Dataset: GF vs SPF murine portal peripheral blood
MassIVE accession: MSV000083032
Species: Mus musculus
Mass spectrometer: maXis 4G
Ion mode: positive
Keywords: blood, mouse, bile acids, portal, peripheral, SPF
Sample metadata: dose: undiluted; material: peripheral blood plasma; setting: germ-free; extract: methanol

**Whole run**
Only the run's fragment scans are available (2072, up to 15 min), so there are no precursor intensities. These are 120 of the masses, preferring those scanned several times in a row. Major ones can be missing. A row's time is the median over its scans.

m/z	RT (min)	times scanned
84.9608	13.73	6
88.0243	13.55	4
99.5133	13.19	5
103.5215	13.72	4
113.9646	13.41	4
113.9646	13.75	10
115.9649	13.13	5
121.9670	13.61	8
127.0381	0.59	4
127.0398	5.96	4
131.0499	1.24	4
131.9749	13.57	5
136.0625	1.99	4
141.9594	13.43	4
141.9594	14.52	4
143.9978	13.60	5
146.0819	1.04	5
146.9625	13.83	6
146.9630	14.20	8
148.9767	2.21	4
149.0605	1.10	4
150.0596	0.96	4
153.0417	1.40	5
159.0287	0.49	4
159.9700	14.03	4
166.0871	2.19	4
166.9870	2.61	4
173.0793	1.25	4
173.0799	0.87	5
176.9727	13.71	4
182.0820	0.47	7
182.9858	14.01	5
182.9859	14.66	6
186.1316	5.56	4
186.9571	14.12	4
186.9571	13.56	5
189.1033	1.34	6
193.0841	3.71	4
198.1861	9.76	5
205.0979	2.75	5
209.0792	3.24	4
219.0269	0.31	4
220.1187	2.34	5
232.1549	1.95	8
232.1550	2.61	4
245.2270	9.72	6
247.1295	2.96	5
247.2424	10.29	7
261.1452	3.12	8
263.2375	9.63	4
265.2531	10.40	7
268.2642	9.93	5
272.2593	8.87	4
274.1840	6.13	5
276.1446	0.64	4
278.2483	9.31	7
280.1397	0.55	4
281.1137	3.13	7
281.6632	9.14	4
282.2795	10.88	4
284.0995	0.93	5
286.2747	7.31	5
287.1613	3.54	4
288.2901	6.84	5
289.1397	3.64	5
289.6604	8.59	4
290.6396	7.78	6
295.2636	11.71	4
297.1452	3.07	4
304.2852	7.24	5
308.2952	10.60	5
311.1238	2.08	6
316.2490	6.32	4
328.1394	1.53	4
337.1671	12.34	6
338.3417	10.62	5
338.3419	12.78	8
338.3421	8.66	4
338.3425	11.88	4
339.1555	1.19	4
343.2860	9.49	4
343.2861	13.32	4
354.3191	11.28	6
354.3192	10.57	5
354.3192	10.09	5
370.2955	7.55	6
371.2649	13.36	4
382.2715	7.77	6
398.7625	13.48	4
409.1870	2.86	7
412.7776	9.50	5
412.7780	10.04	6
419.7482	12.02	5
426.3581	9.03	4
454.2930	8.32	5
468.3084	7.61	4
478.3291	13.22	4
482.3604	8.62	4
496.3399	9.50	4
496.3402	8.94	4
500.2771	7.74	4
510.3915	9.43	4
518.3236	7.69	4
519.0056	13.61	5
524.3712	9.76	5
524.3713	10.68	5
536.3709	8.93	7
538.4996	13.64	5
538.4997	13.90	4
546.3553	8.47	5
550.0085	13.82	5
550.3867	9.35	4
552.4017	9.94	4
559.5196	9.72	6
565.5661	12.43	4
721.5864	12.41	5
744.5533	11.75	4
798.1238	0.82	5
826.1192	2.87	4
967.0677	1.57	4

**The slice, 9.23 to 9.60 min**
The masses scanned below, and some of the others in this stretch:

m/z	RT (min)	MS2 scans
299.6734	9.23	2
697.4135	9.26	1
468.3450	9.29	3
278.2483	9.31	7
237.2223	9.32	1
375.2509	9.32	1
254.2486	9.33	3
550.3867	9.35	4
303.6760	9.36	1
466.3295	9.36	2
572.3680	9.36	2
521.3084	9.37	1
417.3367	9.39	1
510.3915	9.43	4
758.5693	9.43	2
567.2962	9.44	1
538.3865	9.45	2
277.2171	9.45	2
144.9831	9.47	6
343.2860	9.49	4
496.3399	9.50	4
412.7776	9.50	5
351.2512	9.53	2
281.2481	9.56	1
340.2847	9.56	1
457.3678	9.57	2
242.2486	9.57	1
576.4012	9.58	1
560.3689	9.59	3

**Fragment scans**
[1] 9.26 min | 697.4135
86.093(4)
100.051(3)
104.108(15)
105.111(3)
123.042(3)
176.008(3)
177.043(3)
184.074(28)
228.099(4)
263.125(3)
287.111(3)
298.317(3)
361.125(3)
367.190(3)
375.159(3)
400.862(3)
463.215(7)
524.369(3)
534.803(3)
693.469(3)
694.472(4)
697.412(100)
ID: By mass alone: 104.108 C5H14NO+, 100.051 C3H6N3O+. Commonly read as 104.108 (choline), though other structures fit.

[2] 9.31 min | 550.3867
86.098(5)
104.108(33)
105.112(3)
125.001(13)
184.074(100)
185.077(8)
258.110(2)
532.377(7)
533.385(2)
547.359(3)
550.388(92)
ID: Lipid: LPC 20:1 (C28H56NO7P, [M+H]+). The chain is known only by its carbons and double bonds.

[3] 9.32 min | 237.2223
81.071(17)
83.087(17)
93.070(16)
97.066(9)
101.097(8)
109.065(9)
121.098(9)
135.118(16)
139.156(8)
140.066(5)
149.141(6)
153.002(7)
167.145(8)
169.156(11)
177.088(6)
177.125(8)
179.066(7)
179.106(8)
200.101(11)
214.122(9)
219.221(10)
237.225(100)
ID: By mass alone: 167.145 C11H19O+, 135.118 C10H15+, 101.097 C6H13O+, 93.070 C7H9+, 81.071 C6H9+.

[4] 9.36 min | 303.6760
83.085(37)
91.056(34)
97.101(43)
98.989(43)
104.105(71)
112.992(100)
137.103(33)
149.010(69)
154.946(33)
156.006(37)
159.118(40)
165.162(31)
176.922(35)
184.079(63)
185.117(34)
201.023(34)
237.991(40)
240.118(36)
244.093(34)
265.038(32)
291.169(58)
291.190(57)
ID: By mass alone: 97.101 C7H13+.

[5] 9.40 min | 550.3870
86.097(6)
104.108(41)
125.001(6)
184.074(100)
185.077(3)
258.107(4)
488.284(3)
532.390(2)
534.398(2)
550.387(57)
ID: LPC 20:1, C28H56NO7P, [M+H]+; lysophosphatidylcholine by its class-specific fragments.

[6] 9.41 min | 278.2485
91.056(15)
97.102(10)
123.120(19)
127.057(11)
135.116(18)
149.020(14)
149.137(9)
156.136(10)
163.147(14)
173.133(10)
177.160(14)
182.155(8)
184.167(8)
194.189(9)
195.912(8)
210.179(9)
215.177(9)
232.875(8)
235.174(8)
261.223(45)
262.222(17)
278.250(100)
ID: Mass differences fit NH3 to 261.223. Tentative composition C18H32NO+.

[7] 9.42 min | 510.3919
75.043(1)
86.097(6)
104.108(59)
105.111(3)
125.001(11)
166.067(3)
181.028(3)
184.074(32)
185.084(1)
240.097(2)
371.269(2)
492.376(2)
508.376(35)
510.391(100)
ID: By mass alone: 166.067 C12H8N+, 104.108 C5H14NO+, 86.097 C5H12N+. Commonly read as 104.108 (choline), though other structures fit.

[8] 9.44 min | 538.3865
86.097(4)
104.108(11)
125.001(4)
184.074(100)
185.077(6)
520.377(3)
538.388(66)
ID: Fragments are those of a lysophosphatidylcholine. Mass fits LPC 19:0, C27H56NO7P, as [M+H]+.

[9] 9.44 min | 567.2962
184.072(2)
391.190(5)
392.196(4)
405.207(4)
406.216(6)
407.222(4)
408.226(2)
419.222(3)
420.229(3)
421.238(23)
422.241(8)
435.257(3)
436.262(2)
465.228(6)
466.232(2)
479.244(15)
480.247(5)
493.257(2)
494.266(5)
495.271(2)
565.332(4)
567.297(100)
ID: Mass differences fit C5H8O4 to 435.257. C34H39N4O4+; most likely C34H38N4O4 as [M+H]+. No structure assigned. Class: Tetrapyrroles and derivatives.

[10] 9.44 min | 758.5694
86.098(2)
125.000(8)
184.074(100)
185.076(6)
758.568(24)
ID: Tentatively the lipid PC 34:2 (C42H80NO8P, [M+H]+).

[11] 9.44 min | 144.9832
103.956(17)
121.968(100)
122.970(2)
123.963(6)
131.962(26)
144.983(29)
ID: Tentative composition C5H2N2NaS+. The call may need more than this one scan. Much of the strong signal is not assigned to this ion.

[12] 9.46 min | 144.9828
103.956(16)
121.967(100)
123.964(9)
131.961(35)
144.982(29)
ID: Tentative composition C5H2N2NaS+. The call may need more than this one scan. Much of the strong signal is not assigned to this ion.

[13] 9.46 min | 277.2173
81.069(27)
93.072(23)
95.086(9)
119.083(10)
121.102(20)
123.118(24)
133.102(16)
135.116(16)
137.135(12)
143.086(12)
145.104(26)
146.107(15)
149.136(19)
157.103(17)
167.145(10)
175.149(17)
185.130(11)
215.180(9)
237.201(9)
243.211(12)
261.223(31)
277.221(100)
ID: By mass alone: 167.145 C11H19O+, 133.102 C10H13+, 123.118 C9H15+, 121.102 C9H13+, 95.086 C7H11+.

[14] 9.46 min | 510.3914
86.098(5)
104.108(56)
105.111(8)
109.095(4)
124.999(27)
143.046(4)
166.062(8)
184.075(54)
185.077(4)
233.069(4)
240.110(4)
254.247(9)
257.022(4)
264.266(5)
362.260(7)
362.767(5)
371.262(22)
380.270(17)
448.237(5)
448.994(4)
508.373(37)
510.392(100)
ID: By mass alone: 143.046 C5H7N2O3+, 104.108 C5H14NO+. Commonly read as 104.108 (choline), though other structures fit.

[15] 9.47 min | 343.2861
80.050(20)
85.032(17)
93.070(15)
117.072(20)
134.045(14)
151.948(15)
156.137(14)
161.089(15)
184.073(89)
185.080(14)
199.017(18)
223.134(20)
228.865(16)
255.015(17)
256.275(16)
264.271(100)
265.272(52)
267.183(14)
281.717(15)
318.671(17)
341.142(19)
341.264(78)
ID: By mass alone: 93.070 C7H9+, 80.050 C5H6N+.

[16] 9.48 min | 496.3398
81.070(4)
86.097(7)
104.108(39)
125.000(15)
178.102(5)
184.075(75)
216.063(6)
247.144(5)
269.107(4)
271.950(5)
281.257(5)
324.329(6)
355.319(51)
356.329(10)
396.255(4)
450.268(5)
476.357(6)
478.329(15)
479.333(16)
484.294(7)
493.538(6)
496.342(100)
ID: Ion formula C24H51NO7P+; adduct and structure open. Class: Glycerophospholipids.

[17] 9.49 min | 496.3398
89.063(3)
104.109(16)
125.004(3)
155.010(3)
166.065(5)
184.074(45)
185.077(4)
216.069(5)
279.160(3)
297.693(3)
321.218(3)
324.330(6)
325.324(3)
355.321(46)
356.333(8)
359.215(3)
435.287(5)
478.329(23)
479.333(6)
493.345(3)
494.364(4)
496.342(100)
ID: Ion formula C24H51NO7P+; adduct and structure open. Class: Glycerophospholipids.

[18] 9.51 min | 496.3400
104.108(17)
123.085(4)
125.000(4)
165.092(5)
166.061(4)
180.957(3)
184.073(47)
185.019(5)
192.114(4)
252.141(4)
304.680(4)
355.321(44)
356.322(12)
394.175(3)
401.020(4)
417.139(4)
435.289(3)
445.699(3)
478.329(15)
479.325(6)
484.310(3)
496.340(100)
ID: Ion formula C24H51NO7P+; adduct and structure open.

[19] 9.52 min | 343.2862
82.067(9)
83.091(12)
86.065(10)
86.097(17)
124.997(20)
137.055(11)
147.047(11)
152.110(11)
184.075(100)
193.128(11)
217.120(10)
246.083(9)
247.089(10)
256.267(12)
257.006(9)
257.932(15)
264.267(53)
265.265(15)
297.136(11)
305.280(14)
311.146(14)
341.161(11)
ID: By mass alone: 86.097 C5H12N+.

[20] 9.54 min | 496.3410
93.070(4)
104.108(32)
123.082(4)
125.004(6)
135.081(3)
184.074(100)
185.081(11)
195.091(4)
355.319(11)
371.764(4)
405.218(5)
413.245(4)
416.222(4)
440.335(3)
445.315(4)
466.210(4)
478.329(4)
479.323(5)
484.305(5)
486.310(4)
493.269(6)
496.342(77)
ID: Ion formula C24H51NO7P+; adduct and structure open. Class: Glycerophospholipids.

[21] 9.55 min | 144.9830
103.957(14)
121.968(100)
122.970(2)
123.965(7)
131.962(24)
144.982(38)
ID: Tentative composition C5H2N2NaS+. The call may need more than this one scan. Much of the strong signal is not assigned to this ion.

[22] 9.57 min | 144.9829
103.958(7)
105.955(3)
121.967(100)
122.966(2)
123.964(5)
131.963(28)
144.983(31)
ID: Likely inorganic or metal-containing ion.

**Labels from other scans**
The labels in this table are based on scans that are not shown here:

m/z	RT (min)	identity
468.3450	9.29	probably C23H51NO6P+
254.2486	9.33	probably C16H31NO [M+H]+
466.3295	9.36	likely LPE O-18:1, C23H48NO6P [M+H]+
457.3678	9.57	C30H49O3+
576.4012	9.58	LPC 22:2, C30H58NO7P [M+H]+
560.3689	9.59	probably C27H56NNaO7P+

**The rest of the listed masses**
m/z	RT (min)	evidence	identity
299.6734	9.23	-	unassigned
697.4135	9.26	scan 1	unassigned
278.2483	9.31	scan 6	tentatively C18H32NO+
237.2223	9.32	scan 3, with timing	probably [M+H-NH3]+ of the molecule that gives 254.2486 (C16H31NO)
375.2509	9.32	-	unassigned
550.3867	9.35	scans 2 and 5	LPC 20:1, C28H56NO7P [M+H]+
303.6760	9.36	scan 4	unassigned
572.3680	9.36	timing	probably [M+Na]+ of the molecule that gives 550.3867 (LPC 20:1)
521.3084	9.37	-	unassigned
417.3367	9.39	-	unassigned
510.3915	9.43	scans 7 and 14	unassigned
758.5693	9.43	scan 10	tentatively PC 34:2, C42H80NO8P [M+H]+
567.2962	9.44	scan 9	probably C34H38N4O4 [M+H]+
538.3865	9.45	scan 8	LPC 19:0, C27H56NO7P [M+H]+
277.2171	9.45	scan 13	unassigned
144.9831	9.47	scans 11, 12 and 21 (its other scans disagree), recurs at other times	tentatively C5H2N2NaS+ (the spectrum may be mixed) (perhaps background, or a peak's tail)
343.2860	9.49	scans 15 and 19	unassigned
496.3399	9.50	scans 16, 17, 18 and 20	C24H51NO7P+
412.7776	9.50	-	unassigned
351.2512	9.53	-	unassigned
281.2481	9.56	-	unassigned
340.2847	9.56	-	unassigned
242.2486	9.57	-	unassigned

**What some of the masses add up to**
- At 9.33 min, 2 masses probably come from one molecule, C16H31NO: 254.2486 [M+H]+ and 237.2223 [M+H-NH3]+.
- At 9.35 min, 2 masses probably come from one molecule, LPC 20:1 (C28H56NO7P): 550.3867 [M+H]+ and 572.3680 [M+Na]+.